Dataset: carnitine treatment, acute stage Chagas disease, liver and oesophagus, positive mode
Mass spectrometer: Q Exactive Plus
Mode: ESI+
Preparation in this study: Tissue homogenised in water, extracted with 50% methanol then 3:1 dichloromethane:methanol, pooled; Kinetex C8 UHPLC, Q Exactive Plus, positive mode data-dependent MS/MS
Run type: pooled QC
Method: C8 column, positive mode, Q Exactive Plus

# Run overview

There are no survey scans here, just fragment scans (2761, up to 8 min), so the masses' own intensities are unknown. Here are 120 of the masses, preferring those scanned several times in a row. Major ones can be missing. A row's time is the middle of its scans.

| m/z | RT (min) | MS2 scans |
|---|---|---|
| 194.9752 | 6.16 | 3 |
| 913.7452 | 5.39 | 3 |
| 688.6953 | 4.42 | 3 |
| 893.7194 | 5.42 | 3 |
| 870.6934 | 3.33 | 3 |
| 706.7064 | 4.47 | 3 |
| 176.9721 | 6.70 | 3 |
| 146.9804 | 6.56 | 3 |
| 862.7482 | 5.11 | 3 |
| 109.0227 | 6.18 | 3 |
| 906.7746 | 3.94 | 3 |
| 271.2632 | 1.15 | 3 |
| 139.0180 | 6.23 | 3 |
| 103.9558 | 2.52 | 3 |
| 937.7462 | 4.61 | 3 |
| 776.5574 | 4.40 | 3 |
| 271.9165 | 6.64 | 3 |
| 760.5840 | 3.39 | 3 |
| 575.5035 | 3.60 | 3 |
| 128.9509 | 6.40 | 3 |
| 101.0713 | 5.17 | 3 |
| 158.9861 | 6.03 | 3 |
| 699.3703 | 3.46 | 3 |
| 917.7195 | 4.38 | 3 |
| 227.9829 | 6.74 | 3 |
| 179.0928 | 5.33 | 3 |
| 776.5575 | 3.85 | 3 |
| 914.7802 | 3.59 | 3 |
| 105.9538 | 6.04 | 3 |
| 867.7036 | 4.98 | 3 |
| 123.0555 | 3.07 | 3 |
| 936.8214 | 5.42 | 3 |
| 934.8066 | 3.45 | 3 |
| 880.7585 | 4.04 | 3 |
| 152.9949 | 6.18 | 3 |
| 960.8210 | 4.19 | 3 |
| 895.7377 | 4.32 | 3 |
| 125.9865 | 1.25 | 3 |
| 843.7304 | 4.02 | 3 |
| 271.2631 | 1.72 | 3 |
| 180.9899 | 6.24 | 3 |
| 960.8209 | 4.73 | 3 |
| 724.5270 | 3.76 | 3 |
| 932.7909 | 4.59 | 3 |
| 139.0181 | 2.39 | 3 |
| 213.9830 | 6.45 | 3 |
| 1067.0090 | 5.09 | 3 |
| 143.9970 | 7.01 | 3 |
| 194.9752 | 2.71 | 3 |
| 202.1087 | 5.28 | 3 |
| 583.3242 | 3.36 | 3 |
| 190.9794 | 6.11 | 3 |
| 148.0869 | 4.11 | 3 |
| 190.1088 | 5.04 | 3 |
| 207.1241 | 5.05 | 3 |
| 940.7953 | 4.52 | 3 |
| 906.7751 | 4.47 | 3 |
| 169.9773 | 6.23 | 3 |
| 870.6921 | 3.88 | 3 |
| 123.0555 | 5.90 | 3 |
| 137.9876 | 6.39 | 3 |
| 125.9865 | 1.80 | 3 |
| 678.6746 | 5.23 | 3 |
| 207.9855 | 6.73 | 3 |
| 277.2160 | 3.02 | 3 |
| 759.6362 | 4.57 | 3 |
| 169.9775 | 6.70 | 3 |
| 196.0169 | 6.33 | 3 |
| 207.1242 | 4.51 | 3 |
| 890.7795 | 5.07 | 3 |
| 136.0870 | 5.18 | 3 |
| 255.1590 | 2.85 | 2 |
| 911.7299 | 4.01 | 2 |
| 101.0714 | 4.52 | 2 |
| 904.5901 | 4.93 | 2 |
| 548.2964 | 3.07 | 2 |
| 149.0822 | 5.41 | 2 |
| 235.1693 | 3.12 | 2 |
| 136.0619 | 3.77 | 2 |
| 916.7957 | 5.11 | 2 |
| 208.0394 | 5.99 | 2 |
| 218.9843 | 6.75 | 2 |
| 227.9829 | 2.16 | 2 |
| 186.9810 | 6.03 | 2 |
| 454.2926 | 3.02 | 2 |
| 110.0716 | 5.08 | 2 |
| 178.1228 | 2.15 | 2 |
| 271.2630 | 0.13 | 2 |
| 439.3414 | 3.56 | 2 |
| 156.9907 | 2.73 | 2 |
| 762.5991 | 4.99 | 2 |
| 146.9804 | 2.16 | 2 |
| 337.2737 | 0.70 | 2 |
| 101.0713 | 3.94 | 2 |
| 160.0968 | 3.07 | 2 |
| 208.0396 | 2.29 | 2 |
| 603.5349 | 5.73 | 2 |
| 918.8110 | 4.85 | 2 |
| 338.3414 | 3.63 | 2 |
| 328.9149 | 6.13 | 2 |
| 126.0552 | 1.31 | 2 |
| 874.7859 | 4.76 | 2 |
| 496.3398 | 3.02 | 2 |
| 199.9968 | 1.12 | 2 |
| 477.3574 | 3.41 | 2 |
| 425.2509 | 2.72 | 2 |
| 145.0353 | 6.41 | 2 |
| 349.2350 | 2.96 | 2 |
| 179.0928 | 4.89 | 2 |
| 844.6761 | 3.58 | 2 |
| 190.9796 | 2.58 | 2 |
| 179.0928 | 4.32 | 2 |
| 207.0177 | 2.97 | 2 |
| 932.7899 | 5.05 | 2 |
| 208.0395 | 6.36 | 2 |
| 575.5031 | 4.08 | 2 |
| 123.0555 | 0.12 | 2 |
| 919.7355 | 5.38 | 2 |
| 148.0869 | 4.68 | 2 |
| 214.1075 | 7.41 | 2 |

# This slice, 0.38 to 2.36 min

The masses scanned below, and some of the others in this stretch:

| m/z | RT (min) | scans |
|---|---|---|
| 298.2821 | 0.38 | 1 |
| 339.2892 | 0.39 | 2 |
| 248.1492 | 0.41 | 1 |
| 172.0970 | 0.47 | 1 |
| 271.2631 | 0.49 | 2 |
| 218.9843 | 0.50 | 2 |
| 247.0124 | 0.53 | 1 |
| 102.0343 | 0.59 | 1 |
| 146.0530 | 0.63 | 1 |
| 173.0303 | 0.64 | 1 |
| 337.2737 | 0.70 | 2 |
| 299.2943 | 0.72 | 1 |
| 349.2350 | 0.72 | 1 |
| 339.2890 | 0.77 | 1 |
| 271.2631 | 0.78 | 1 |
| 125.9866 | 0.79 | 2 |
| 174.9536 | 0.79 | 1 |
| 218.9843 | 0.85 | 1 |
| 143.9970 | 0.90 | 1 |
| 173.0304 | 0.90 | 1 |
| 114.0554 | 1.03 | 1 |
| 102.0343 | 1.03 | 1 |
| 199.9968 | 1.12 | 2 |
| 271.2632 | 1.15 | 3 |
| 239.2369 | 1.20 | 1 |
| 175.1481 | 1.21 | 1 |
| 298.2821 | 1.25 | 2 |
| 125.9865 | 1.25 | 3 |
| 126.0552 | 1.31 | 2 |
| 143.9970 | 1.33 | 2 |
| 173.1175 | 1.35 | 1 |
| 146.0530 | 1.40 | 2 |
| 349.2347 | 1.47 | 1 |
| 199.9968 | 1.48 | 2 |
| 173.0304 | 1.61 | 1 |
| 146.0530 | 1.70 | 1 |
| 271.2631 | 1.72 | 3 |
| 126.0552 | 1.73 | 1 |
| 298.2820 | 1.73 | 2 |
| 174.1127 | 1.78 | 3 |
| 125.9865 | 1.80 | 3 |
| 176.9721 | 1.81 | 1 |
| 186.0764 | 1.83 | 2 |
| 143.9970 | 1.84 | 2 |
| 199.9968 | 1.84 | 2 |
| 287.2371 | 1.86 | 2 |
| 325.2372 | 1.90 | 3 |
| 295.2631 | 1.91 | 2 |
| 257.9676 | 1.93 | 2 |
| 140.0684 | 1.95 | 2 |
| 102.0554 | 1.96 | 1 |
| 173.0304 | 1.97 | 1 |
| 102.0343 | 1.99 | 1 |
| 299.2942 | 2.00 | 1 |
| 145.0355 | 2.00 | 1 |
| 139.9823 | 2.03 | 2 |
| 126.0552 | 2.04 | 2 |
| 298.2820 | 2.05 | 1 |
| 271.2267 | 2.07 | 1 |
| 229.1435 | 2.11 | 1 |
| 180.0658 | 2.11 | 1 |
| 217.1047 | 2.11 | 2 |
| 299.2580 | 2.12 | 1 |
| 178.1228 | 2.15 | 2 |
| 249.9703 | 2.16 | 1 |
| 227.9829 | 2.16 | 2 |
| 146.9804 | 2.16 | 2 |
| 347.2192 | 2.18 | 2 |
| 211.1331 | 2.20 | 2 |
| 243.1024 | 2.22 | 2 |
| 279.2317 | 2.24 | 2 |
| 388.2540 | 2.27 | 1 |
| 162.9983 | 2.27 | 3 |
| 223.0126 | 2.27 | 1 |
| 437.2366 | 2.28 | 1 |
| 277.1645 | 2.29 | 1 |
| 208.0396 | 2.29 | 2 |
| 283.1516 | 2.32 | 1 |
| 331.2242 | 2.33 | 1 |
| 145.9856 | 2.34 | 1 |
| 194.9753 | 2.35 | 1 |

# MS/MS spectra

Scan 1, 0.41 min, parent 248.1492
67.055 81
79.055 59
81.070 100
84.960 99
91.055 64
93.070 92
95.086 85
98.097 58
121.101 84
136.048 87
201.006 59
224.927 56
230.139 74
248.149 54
Tentatively the lipid CAR 4:0;O (C11H21NO5, [M+H]+). A better scan would help confirm this.
Assigned peaks: 67.055: C5H7+; 79.055: C6H7+; 81.070: C6H9+; 91.055: C7H7+; 93.070: C7H9+; 95.086: C7H11+; 98.097: C6H12N+; 121.101: C9H13+; 230.139: C11H20NO4+ (H2O lost); 248.149: precursor

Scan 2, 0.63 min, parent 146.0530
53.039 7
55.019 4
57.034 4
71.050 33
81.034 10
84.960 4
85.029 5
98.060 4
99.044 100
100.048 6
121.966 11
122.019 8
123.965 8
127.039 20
Composition C6H9O4+; not identified further. What was isolated is the M+1 isotope of that ion.

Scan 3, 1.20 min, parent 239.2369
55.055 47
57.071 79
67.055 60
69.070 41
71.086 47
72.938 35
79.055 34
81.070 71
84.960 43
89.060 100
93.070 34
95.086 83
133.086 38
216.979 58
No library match. No confident formula. By mass alone: 95.086 C7H11+, 81.070 C6H9+, 71.086 C5H11+, 69.070 C5H9+, 67.055 C5H7+.

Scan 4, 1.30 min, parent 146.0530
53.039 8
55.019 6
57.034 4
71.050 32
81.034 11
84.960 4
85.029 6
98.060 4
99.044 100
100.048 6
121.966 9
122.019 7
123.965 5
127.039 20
Composition C6H9O4+; not identified further. What was isolated is the M+1 isotope of that ion.

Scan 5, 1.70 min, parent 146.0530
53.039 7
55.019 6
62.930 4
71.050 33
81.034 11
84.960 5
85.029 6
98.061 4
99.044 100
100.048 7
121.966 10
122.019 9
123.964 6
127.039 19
Composition C6H9O4+; not identified further. What was isolated is the M+1 isotope of that ion.

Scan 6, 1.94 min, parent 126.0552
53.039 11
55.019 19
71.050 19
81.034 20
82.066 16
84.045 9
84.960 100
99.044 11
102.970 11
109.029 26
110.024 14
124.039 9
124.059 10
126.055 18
Tentative composition C6H8NO2+.
Assigned peaks: 53.039: C4H5+ (C2H3NO2 lost); 55.019: C3H3O+ (C3H5NO lost); 71.050: C4H7O+ (C2HNO lost); 81.034: C5H5O+ (CH3NO lost); 82.066: C5H8N+ (CO2 lost); 84.045: C4H6NO+ (C2H2O lost); 99.044: C5H7O2+ (HCN lost); 109.029: C6H5O2+ (NH3 lost); 110.024: C5H4NO2+ (CH4 lost); 126.055: precursor

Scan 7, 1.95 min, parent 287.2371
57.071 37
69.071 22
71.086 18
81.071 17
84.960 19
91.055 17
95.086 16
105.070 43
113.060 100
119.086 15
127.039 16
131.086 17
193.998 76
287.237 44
Composition C20H31O+; not identified further.
Assigned peaks: 57.071: C4H9+; 69.071: C5H9+; 71.086: C5H11+; 81.071: C6H9+; 91.055: C7H7+; 95.086: C7H11+; 105.070: C8H9+; 119.086: C9H11+; 131.086: C10H11+; 287.237: precursor

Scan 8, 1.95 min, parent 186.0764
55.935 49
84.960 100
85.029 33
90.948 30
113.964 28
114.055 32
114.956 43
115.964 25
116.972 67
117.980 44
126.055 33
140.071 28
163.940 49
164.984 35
Tentative composition C8H12NO4+. A better scan would help confirm this. Some main peaks are unassigned, so the spectrum may be mixed.

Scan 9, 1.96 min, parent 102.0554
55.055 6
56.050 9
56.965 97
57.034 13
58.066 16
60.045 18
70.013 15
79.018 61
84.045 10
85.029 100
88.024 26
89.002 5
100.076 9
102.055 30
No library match. No confident formula. Losses from the precursor: NH3 to 85.029, C2H2O to 60.045, CO2 to 58.066, CH3NO to 57.034. By mass alone: 85.029 C4H5O2+, 84.045 C4H6NO+.

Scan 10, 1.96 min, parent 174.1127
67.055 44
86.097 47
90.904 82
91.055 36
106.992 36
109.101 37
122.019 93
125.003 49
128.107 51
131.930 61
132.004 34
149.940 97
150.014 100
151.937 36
Tentative composition C8H16NO3+. A better scan would help confirm this. Some main peaks are unassigned, so the spectrum may be mixed.

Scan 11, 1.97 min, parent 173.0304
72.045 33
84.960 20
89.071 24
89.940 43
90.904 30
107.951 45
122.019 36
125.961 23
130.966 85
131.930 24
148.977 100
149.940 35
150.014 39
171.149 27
Reads as inorganic or metal-containing ion.

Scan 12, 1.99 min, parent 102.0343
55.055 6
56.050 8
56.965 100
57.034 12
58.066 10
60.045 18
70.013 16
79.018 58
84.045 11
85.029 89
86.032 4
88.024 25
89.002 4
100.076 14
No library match. No confident formula.

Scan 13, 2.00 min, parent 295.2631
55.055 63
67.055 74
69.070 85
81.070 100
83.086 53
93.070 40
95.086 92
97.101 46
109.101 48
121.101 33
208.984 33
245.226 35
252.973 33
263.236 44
Tentatively the lipid FA 18:1;O methyl ester (C19H36O3, [M+H-H2O]+).
Assigned peaks: 55.055: C4H7+; 67.055: C5H7+; 69.070: C5H9+; 81.070: C6H9+; 83.086: C6H11+; 93.070: C7H9+; 95.086: C7H11+; 97.101: C7H13+; 109.101: C8H13+; 121.101: C9H13+

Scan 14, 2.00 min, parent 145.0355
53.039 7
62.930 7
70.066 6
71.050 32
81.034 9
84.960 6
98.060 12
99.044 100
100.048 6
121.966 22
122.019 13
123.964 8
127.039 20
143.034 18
Reads as inorganic or metal-containing ion. A better scan would help confirm this.

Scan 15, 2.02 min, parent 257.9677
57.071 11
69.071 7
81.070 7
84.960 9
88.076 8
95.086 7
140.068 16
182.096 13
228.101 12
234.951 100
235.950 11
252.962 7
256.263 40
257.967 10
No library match. No confident formula.

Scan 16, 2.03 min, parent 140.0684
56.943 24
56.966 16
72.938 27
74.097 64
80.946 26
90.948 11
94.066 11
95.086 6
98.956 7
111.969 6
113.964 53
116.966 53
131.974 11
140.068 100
Reads as inorganic or metal-containing ion. A better scan would help confirm this.

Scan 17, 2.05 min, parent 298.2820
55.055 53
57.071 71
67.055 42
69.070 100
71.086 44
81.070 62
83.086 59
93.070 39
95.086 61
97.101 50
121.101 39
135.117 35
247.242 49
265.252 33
Tentative composition C19H37O2+. What was isolated is the M+1 isotope of that ion.

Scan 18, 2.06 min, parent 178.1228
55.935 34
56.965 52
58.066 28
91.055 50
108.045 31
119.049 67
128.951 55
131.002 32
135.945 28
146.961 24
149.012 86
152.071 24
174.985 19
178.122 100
Tentative composition C11H16NO+. A better scan would help confirm this. Some main peaks are unassigned, so the spectrum may be mixed.

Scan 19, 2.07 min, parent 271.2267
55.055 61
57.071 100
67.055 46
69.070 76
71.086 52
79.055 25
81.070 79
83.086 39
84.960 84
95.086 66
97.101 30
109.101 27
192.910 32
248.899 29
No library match. No confident formula. By mass alone: 109.101 C8H13+, 97.101 C7H13+, 95.086 C7H11+, 83.086 C6H11+, 81.070 C6H9+, 71.086 C5H11+, 69.070 C5H9+, 67.055 C5H7+.

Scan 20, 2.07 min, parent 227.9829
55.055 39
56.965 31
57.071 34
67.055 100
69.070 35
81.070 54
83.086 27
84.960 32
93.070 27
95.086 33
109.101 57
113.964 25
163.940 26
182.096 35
Reads as iron adduct ion (FeC6H8N2O4+). A better scan would help confirm this.

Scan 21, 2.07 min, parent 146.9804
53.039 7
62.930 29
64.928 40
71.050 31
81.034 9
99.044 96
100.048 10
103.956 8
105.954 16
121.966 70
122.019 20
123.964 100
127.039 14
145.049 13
Reads as inorganic or metal-containing ion. A better scan would help confirm this.

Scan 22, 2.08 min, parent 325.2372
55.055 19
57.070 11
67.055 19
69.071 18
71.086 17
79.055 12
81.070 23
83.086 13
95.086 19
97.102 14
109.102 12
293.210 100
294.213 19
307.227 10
Composition C19H33O4+; not identified further.
Assigned peaks: 55.055: C4H7+; 57.070: C4H9+; 67.055: C5H7+; 69.071: C5H9+; 71.086: C5H11+; 79.055: C6H7+; 81.070: C6H9+; 83.086: C6H11+; 95.086: C7H11+; 97.102: C7H13+; 109.102: C8H13+; 307.227: C19H31O3+ (H2O lost)

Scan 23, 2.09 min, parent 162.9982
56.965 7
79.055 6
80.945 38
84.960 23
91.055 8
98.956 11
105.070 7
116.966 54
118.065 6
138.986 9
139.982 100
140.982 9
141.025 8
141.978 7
Reads as inorganic or metal-containing ion.

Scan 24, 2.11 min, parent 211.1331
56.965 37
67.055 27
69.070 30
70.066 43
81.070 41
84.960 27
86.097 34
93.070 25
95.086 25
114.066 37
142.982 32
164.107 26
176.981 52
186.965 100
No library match. No confident formula. By mass alone: 95.086 C7H11+, 93.070 C7H9+, 86.097 C5H12N+, 81.070 C6H9+, 69.070 C5H9+.

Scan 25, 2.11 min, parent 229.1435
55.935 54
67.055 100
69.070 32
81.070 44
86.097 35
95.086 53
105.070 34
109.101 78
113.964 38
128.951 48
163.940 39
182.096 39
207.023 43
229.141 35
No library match. No confident formula. By mass alone: 109.101 C8H13+, 95.086 C7H11+, 86.097 C5H12N+, 81.070 C6H9+, 69.070 C5H9+, 67.055 C5H7+.

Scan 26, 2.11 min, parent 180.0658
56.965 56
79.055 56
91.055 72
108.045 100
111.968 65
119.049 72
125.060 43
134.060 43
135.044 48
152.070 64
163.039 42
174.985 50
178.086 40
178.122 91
Tentative composition C9H10NO3+.
Assigned peaks: 79.055: C6H7+; 91.055: C7H7+ (C2H3NO3 lost); 108.045: C6H6NO+ (C3H4O2 lost); 119.049: C8H7O+ (CH3NO2 lost); 125.060: C7H9O2+ (C2HNO lost); 134.060: C8H8NO+ (CH2O2 lost); 135.044: C8H7O2+ (CH3NO lost); 152.070: C8H10NO2+ (CO lost); 163.039: C9H7O3+ (NH3 lost)

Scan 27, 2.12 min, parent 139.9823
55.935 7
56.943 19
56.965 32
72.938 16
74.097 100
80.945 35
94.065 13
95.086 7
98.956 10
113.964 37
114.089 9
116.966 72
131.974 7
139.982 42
Reads as inorganic or metal-containing ion.

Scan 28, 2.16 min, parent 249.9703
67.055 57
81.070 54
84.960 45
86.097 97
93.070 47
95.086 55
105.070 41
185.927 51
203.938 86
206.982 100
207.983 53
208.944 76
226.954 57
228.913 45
Reads as inorganic or metal-containing ion.

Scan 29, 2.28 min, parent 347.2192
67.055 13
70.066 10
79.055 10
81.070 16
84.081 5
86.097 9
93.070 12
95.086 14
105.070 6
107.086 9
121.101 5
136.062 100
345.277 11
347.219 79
Composition C19H32NaO4+; not identified further. This ion alone may not settle the call.

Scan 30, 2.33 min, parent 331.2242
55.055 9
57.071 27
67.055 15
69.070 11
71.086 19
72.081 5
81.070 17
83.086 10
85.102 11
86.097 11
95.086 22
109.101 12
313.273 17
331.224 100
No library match. No confident formula. By mass alone: 109.101 C8H13+, 95.086 C7H11+, 86.097 C5H12N+, 85.102 C6H13+, 83.086 C6H11+, 81.070 C6H9+, 72.081 C4H10N+, 71.086 C5H11+, 69.070 C5H9+, 67.055 C5H7+.

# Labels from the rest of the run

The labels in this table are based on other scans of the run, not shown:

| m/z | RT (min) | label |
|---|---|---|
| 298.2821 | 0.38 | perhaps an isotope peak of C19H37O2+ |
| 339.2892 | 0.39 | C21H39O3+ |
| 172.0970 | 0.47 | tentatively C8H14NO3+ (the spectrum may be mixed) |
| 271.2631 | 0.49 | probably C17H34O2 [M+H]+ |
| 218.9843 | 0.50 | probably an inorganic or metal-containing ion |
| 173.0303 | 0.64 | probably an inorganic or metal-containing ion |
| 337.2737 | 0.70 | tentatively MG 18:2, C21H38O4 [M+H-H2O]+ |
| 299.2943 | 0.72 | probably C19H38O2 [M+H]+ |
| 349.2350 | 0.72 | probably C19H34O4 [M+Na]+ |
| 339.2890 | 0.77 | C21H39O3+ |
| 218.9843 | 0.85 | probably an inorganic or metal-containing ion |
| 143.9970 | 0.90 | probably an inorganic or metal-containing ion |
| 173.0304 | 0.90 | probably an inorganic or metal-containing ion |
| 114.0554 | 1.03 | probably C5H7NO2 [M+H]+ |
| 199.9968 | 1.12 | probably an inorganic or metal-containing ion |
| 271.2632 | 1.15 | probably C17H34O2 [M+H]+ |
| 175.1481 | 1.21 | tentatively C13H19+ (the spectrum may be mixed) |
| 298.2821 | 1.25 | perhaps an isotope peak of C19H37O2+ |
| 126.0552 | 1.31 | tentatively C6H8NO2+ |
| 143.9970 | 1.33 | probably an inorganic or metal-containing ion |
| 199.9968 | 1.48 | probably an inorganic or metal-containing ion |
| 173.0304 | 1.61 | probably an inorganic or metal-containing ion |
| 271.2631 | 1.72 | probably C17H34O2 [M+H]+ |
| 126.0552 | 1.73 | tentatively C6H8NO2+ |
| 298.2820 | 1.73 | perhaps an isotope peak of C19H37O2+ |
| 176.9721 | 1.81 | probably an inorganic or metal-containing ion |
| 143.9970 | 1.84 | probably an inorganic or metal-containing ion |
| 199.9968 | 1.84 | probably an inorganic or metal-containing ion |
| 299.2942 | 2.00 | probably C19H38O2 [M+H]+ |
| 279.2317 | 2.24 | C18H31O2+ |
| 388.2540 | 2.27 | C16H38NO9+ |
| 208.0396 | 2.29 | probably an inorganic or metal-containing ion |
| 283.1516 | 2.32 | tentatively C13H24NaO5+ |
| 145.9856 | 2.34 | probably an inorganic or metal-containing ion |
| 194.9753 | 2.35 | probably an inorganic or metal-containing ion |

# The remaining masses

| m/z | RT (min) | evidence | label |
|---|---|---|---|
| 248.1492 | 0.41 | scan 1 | tentatively CAR 4:0;O, C11H21NO5 [M+H]+ |
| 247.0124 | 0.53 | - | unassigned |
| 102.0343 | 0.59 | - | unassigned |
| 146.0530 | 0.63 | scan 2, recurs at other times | perhaps an isotope peak of C6H9O4+ (perhaps background, or a peak's tail) |
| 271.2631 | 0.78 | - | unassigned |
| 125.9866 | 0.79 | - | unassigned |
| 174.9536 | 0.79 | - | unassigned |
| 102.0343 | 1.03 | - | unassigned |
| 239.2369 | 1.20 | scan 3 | unassigned |
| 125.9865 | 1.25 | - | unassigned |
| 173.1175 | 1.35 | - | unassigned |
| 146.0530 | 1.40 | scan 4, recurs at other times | perhaps an isotope peak of C6H9O4+ (perhaps background, or a peak's tail) |
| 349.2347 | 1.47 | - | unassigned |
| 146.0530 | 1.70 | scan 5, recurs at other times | perhaps an isotope peak of C6H9O4+ (perhaps background, or a peak's tail) |
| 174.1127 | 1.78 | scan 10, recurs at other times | tentatively C8H16NO3+ (the spectrum may be mixed) (perhaps background, or a peak's tail) |
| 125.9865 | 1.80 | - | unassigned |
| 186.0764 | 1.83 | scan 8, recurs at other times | tentatively C8H12NO4+ (the spectrum may be mixed) (perhaps background, or a peak's tail) |
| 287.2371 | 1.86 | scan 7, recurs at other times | C20H31O+ (perhaps background, or a peak's tail) |
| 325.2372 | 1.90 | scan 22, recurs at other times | C19H33O4+ (perhaps background, or a peak's tail) |
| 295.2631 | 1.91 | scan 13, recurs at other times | tentatively FA 18:1;O methyl ester, C19H36O3 [M+H-H2O]+ (perhaps background, or a peak's tail) |
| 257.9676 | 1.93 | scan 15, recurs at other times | unassigned (perhaps background, or a peak's tail) |
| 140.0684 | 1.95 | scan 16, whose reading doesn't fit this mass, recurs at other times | unassigned (perhaps background, or a peak's tail) |
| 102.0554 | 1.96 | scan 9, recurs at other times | unassigned (perhaps background, or a peak's tail) |
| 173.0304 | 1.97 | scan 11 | probably an inorganic or metal-containing ion |
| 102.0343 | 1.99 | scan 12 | unassigned |
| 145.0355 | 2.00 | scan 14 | probably an inorganic or metal-containing ion |
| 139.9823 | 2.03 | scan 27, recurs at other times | probably an inorganic or metal-containing ion (perhaps background, or a peak's tail) |
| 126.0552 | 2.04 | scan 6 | tentatively C6H8NO2+ |
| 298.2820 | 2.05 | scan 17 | perhaps an isotope peak of C19H37O2+ |
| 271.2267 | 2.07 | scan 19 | unassigned |
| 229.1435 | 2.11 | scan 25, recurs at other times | unassigned (perhaps background, or a peak's tail) |
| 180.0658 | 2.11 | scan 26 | tentatively C9H10NO3+ |
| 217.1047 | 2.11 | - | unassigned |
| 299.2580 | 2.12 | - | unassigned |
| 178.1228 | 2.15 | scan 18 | tentatively C11H16NO+ (the spectrum may be mixed) |
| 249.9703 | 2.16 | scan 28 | probably an inorganic or metal-containing ion |
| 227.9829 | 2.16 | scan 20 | probably an iron adduct ion |
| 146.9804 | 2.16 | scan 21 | probably an inorganic or metal-containing ion |
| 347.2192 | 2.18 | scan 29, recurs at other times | probably C19H32NaO4+ (perhaps background, or a peak's tail) |
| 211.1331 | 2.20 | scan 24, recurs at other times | unassigned (perhaps background, or a peak's tail) |
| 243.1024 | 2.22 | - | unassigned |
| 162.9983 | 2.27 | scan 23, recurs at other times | probably an inorganic or metal-containing ion (perhaps background, or a peak's tail) |
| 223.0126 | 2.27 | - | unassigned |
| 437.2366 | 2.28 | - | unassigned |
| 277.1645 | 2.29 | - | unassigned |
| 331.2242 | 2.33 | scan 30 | unassigned |